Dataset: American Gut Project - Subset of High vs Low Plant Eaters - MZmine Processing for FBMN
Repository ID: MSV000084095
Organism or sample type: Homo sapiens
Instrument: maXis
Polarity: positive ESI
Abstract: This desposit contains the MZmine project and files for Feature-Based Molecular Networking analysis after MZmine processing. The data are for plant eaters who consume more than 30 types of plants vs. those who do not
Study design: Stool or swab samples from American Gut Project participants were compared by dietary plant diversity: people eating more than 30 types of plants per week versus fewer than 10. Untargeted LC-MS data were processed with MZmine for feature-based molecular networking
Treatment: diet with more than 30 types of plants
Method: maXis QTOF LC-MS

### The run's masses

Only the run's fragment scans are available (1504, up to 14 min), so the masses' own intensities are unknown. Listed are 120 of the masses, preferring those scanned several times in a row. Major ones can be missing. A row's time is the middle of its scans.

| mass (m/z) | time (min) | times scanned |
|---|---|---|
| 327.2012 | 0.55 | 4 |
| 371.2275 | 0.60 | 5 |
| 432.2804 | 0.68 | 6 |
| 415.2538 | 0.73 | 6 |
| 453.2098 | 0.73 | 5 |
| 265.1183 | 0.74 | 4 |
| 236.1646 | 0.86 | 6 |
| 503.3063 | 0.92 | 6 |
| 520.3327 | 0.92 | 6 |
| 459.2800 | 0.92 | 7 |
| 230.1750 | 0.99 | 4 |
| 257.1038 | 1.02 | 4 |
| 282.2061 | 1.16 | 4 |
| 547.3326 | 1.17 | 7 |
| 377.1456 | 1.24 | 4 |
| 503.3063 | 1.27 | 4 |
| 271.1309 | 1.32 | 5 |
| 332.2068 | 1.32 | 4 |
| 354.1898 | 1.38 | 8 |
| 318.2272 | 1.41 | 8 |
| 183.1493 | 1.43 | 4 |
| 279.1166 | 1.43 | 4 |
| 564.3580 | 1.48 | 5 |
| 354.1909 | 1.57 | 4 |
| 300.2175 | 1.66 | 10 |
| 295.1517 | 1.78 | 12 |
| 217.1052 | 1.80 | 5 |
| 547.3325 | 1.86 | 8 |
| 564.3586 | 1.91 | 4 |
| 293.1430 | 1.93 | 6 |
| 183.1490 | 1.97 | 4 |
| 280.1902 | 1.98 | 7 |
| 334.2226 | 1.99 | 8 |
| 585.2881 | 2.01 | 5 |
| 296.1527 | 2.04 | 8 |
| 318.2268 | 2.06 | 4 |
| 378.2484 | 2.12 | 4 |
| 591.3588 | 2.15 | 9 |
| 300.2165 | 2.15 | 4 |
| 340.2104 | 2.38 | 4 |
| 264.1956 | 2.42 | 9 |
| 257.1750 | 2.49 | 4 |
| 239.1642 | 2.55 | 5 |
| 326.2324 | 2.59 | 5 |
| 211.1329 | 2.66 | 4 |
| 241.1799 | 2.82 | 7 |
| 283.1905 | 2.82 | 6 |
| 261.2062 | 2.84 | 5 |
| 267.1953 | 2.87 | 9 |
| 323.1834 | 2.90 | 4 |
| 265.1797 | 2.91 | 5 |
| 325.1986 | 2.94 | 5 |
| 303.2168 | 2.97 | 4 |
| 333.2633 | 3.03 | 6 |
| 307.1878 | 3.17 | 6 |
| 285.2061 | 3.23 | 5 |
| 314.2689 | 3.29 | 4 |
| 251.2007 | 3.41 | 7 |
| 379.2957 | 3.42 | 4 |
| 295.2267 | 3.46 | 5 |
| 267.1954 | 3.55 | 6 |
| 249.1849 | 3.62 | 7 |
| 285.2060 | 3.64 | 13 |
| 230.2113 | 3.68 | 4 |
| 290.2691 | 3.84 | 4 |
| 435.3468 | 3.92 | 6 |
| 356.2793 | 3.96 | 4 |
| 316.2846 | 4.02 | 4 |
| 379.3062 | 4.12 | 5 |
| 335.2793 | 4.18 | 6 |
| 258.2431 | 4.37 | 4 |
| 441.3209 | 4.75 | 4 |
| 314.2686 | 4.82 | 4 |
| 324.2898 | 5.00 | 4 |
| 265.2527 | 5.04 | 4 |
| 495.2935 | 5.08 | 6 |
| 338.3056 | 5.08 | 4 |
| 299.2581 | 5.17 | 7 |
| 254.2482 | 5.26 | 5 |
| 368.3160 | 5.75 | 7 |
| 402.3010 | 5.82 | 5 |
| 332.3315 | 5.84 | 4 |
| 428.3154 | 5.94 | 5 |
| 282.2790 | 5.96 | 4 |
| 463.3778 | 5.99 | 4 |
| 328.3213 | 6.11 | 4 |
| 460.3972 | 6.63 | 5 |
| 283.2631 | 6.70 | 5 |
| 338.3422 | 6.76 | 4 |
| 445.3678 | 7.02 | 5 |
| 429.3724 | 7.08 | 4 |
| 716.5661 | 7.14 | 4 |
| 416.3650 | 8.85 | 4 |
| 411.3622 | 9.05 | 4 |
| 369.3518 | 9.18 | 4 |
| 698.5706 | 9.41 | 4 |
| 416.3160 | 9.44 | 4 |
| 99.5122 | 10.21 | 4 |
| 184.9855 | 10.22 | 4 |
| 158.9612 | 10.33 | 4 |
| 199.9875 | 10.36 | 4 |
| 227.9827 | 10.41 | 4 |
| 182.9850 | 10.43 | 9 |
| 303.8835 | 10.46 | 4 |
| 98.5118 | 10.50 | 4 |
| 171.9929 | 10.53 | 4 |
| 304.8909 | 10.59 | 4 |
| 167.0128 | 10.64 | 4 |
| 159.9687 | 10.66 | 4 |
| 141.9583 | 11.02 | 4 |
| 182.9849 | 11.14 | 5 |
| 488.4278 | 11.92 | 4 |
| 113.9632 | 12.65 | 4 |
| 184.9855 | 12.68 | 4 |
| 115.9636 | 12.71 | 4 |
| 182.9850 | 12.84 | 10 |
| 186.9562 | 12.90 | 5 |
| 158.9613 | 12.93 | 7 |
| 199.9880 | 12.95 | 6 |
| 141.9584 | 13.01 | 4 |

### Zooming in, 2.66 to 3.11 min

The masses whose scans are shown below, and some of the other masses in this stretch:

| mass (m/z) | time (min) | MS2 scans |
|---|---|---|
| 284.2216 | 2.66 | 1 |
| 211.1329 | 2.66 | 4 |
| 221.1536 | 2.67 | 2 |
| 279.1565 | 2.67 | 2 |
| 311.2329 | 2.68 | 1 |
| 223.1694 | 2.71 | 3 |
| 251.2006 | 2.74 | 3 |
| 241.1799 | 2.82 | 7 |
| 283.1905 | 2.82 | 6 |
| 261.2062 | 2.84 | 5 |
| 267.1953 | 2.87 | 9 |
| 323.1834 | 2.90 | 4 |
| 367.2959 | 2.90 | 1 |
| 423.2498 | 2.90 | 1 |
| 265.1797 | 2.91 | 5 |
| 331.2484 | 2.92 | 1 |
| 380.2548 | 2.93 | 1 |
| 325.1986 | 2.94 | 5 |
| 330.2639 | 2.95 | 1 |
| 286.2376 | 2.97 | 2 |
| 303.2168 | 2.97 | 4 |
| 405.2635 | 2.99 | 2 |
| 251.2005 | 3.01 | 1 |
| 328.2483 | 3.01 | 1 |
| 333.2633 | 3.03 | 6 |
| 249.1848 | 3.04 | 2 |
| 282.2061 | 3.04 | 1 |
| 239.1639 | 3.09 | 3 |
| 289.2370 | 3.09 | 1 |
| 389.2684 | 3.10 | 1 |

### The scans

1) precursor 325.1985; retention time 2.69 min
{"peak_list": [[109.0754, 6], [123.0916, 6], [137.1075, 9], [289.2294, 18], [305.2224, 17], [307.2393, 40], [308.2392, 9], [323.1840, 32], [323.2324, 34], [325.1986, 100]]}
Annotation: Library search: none. No confident formula. By mass alone: 137.1075 C8H13N2+, 123.0916 C7H11N2+, 109.0754 C6H9N2+.

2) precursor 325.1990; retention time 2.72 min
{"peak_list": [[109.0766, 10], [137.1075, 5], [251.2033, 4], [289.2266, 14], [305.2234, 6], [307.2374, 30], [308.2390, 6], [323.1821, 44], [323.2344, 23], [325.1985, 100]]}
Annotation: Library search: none. No confident formula. By mass alone: 137.1075 C8H13N2+.

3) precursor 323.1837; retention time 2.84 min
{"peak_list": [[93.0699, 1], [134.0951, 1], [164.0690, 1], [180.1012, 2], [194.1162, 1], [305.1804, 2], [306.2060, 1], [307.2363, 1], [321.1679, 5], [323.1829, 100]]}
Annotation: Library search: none. No confident formula. By mass alone: 93.0699 C7H9+.

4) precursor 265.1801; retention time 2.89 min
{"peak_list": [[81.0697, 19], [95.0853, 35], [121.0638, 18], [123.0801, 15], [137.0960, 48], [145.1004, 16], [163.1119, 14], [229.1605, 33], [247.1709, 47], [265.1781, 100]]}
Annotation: Composition C16H25O3+; not identified further.
Annotated peaks: 81.0697 C6H9+; 95.0853 C7H11+; 121.0638 C8H9O+; 123.0801 C8H11O+; 137.0960 C9H13O+; 145.1004 C11H13+; 163.1119 C11H15O+; 265.1781 C16H25O3+ (precursor)

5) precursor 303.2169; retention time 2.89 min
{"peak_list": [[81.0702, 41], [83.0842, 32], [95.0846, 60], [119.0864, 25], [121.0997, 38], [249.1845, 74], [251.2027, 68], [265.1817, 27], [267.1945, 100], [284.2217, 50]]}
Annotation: Tentative composition C16H31O5+.

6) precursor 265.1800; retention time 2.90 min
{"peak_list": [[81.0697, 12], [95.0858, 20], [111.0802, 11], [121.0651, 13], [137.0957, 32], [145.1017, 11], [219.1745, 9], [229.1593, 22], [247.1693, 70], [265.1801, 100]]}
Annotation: Composition C16H25O3+; not identified further.
Annotated peaks: 81.0697 C6H9+; 95.0858 C7H11+; 111.0802 C7H11O+; 121.0651 C8H9O+; 137.0957 C9H13O+; 145.1017 C11H13+; 219.1745 C15H23O+ loss of CH2O2; 247.1693 C16H23O2+ loss of H2O; 265.1801 C16H25O3+ (precursor)

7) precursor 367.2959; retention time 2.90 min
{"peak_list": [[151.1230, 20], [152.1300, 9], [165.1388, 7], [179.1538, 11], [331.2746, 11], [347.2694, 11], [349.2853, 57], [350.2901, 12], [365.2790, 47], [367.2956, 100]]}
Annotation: C21H39N2O3+; most likely C21H38N2O3 as [M+H]+. No structure assigned.
Annotated peaks: 151.1230 C9H15N2+; 165.1388 C10H17N2+; 179.1538 C11H19N2+; 331.2746 C21H35N2O+ loss of 2 H2O; 349.2853 C21H37N2O2+ loss of H2O; 367.2956 C21H39N2O3+ (precursor)

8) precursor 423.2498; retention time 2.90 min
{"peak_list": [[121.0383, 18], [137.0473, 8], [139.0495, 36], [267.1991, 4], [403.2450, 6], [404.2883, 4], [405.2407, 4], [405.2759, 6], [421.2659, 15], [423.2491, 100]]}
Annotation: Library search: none. No confident formula. By mass alone: 139.0495 C6H7N2O2+.

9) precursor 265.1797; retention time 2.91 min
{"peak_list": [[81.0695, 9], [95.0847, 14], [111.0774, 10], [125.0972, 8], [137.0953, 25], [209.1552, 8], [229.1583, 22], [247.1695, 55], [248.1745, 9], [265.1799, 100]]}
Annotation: Composition C16H25O3+; not identified further.
Annotated peaks: 81.0695 C6H9+; 95.0847 C7H11+; 137.0953 C9H13O+; 229.1583 C16H21O+ loss of 2 H2O; 247.1695 C16H23O2+ loss of H2O; 265.1799 C16H25O3+ (precursor)

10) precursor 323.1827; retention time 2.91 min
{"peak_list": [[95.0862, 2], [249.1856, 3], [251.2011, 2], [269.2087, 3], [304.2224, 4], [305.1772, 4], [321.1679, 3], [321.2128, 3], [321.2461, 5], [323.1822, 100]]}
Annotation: Tentative composition C16H28NaO5+. This ion alone may not settle the call.

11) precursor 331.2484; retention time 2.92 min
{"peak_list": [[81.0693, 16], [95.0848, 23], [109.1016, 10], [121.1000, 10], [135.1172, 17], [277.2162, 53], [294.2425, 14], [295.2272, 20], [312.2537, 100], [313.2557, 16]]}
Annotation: Tentative composition C18H35O5+.
Annotated peaks: 81.0693 C6H9+; 95.0848 C7H11+; 109.1016 C8H13+; 121.1000 C9H13+; 135.1172 C10H15+; 277.2162 C18H29O2+ loss of 3 H2O; 295.2272 C18H31O3+ loss of 2 H2O

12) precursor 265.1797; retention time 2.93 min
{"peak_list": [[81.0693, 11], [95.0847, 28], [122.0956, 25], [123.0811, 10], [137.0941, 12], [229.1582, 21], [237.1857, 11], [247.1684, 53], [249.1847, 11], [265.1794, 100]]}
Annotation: Composition C16H25O3+; not identified further.
Annotated peaks: 81.0693 C6H9+; 95.0847 C7H11+; 123.0811 C8H11O+; 229.1582 C16H21O+ loss of 2 H2O; 247.1684 C16H23O2+ loss of H2O; 265.1794 C16H25O3+ (precursor)

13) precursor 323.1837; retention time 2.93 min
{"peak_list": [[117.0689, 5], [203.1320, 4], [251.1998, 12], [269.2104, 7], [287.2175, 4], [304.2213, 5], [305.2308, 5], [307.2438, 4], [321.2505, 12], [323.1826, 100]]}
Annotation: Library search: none. No confident formula. By mass alone: 117.0689 C9H9+.

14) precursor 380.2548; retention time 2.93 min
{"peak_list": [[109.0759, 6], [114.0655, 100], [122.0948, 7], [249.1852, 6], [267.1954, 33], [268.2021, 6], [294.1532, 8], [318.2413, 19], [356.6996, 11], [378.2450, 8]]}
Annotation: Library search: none. Formula candidates: C20H34N3O4+, score 0.35. By mass alone: 114.0655 C4H8N3O+, 109.0759 C6H9N2+.

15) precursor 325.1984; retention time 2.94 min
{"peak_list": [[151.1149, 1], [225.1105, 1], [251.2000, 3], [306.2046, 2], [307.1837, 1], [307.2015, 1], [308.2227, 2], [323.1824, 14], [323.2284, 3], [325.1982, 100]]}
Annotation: Tentative composition C16H30NaO5+.

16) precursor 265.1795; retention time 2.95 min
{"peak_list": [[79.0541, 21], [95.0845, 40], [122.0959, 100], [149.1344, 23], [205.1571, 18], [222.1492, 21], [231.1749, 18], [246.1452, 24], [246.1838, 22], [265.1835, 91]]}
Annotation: Tentative composition C16H25O3+.

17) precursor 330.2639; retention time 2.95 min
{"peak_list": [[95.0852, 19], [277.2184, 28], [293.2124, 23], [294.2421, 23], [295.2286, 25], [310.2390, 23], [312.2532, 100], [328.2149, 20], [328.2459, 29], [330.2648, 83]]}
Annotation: Composition C18H36NO4+; not identified further.

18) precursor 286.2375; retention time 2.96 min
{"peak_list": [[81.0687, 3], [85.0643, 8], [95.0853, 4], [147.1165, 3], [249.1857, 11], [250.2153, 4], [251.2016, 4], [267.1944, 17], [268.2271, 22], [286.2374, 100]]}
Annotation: C16H32NO3+; most likely C16H31NO3 as [M+H]+. No structure assigned.
Annotated peaks: 81.0687 C6H9+; 85.0643 C5H9O+; 95.0853 C7H11+; 147.1165 C11H15+; 250.2153 C16H28NO+ loss of 2 H2O; 268.2271 C16H30NO2+ loss of H2O; 286.2374 C16H32NO3+ (precursor)

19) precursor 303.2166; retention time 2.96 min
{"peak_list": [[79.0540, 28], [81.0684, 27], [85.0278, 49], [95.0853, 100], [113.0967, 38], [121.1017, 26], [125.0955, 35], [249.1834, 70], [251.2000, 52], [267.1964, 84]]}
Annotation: Composition C16H31O5+; not identified further.
Annotated peaks: 79.0540 C6H7+; 85.0278 C4H5O2+; 95.0853 C7H11+; 113.0967 C7H13O+; 121.1017 C9H13+; 125.0955 C8H13O+; 249.1834 C16H25O2+ loss of 3 H2O

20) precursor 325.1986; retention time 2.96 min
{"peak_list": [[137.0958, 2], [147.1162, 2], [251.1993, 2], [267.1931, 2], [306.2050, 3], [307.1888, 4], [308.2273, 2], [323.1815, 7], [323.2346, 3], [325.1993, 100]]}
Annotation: Tentative composition C16H30NaO5+.

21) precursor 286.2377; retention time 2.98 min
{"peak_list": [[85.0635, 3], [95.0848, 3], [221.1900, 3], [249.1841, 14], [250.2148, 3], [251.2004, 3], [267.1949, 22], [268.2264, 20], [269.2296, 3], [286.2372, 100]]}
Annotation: C16H32NO3+; most likely C16H31NO3 as [M+H]+. No structure assigned.

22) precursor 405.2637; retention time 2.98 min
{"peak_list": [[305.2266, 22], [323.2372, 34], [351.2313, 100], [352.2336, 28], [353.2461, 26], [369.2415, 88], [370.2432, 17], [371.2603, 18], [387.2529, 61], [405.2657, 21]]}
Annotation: Tentative: 3a-7,12-diketo-cholanic-acid (C24H36O5, [M+H]+), CC(CCC(=O)O)C1CCC2C3C(=O)CC4CC(O)CCC4(C)C3CC(=O)C12C, or a close isomer.
Annotated peaks: 305.2266 C23H29+; 323.2372 C23H31O+; 351.2313 C24H31O2+ loss of 3 H2O; 369.2415 C24H33O3+ loss of 2 H2O; 387.2529 C24H35O4+ loss of H2O; 405.2657 C24H37O5+ (precursor)

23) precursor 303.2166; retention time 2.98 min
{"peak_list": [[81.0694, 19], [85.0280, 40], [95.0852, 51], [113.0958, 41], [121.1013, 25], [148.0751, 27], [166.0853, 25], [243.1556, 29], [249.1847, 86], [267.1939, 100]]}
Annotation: Composition C16H31O5+; not identified further.
Annotated peaks: 81.0694 C6H9+; 85.0280 C4H5O2+; 95.0852 C7H11+; 113.0958 C7H13O+; 121.1013 C9H13+; 249.1847 C16H25O2+ loss of 3 H2O; 267.1939 C16H27O3+ loss of 2 H2O

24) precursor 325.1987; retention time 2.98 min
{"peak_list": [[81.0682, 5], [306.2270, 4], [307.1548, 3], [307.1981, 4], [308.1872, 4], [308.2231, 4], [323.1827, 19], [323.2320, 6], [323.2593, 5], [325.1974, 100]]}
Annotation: Tentative composition C16H30NaO5+. A better scan would help confirm this.

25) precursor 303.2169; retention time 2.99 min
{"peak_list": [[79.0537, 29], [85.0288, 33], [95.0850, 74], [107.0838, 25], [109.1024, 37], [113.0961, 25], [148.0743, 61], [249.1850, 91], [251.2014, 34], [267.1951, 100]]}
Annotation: Tentative composition C16H31O5+.

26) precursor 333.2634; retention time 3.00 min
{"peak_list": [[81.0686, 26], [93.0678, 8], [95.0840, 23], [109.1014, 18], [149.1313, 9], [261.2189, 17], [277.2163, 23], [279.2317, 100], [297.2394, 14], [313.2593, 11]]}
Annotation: Composition C18H37O5+; not identified further. A better scan would help confirm this.
Annotated peaks: 109.1014 C8H13+; 149.1313 C11H17+; 279.2317 C18H31O2+ loss of 3 H2O

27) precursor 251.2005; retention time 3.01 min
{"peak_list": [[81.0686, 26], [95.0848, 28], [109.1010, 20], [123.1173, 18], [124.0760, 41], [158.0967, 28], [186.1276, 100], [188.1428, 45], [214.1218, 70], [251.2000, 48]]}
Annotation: Tentative composition C16H27O2+.

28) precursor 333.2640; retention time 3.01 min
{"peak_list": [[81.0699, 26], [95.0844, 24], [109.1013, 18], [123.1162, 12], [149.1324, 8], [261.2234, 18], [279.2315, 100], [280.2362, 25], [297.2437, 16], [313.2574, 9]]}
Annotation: C18H37O5+; most likely C18H36O5 as [M+H]+. No structure assigned. Likely class: Fatty Acyls.
Annotated peaks: 81.0699 C6H9+; 95.0844 C7H11+; 109.1013 C8H13+; 123.1162 C9H15+; 149.1324 C11H17+; 279.2315 C18H31O2+ loss of 3 H2O

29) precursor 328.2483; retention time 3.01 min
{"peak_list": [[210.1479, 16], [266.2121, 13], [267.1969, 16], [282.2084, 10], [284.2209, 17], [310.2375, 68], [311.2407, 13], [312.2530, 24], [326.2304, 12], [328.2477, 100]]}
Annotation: Composition C18H34NO4+; not identified further.
Annotated peaks: 210.1479 C12H20NO2+; 284.2209 C16H30NO3+ loss of C2H4O; 310.2375 C18H32NO3+ loss of H2O; 328.2477 C18H34NO4+ (precursor)

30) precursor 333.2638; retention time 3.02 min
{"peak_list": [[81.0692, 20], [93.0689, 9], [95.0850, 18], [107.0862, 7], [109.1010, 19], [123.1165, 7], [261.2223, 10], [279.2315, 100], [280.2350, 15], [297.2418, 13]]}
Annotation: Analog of 13,14-dihydro Prostaglandin F1-alpha (CCCCCC(O)CCC1C(O)CC(O)C1CCCCCCC(=O)O); mass difference -26.0157, -C2H2. Formula C18H36O5, [M+H]+. The link is tentative.
Annotated peaks: 81.0692 C6H9+; 93.0689 C7H9+; 95.0850 C7H11+; 107.0862 C8H11+; 109.1010 C8H13+; 123.1165 C9H15+; 279.2315 C18H31O2+ loss of 3 H2O; 297.2418 C18H33O3+ loss of 2 H2O

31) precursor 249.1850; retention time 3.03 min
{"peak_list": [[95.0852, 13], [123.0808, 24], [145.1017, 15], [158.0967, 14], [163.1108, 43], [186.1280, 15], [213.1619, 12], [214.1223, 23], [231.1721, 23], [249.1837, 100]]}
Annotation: Composition C16H25O2+; not identified further.

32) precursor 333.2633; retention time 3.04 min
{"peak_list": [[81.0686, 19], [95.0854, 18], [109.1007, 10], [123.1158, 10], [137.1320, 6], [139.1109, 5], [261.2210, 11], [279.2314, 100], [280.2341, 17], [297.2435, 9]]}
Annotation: C18H37O5+; most likely C18H36O5 as [M+H]+. No structure assigned. Likely class: Fatty Acyls.
Annotated peaks: 95.0854 C7H11+; 109.1007 C8H13+; 123.1158 C9H15+; 137.1320 C10H17+; 139.1109 C9H15O+; 261.2210 C18H29O+; 279.2314 C18H31O2+ loss of 3 H2O

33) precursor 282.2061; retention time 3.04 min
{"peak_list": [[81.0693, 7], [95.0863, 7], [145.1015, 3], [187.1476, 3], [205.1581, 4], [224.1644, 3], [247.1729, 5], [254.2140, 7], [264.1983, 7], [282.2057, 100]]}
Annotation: Tentative composition C16H28NO3+.

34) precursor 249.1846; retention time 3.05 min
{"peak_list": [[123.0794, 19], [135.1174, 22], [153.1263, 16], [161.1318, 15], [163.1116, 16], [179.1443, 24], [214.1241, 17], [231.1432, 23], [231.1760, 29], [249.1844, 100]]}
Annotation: Composition C16H25O2+; not identified further.

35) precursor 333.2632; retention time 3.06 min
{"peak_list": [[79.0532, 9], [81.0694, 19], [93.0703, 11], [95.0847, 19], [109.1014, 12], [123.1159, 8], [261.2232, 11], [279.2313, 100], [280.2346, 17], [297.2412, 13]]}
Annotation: C18H37O5+; most likely C18H36O5 as [M+H]+. No structure assigned. Likely class: Fatty Acyls.
Annotated peaks: 79.0532 C6H7+; 81.0694 C6H9+; 93.0703 C7H9+; 95.0847 C7H11+; 109.1014 C8H13+; 123.1159 C9H15+; 279.2313 C18H31O2+ loss of 3 H2O; 297.2412 C18H33O3+ loss of 2 H2O

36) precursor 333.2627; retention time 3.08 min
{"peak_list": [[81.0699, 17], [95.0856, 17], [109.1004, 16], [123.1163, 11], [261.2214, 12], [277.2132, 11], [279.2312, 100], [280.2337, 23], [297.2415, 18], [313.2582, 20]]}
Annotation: C18H37O5+; most likely C18H36O5 as [M+H]+. No structure assigned. Likely class: Fatty Acyls.
Annotated peaks: 81.0699 C6H9+; 95.0856 C7H11+; 109.1004 C8H13+; 123.1163 C9H15+; 261.2214 C18H29O+; 279.2312 C18H31O2+ loss of 3 H2O; 297.2415 C18H33O3+ loss of 2 H2O

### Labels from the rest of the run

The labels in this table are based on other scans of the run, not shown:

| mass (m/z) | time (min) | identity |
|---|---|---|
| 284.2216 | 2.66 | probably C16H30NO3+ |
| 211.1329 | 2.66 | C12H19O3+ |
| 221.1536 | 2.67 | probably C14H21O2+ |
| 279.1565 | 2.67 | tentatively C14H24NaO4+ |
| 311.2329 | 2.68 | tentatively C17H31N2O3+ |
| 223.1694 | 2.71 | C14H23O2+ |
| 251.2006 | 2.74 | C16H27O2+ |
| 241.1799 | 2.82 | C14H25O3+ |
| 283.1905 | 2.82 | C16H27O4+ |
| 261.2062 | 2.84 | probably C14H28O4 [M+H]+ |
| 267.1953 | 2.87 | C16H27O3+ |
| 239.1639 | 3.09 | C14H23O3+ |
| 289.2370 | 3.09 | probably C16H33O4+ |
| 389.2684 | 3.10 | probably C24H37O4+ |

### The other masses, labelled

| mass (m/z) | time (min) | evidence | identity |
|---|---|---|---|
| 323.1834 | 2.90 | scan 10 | tentatively C16H28NaO5+ |
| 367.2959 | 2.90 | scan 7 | probably C21H38N2O3 [M+H]+ |
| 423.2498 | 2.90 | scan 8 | no label |
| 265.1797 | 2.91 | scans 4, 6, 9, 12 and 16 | C16H25O3+ |
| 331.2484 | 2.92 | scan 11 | tentatively C18H35O5+ |
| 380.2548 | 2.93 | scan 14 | no label |
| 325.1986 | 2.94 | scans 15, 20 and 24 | tentatively C16H30NaO5+ |
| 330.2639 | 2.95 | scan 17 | probably C18H36NO4+ |
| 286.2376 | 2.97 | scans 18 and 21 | probably C16H31NO3 [M+H]+ |
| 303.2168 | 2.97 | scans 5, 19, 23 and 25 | tentatively C16H31O5+ |
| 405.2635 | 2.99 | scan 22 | tentatively 3a-7,12-diketo-cholanic-acid or an isomer, C24H36O5 [M+H]+ |
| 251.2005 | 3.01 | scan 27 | tentatively C16H27O2+ |
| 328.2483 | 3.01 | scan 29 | C18H34NO4+ |
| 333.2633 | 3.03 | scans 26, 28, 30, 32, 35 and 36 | probably C18H36O5 [M+H]+ |
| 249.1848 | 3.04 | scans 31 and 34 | probably C16H25O2+ |
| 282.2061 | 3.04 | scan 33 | tentatively C16H28NO3+ |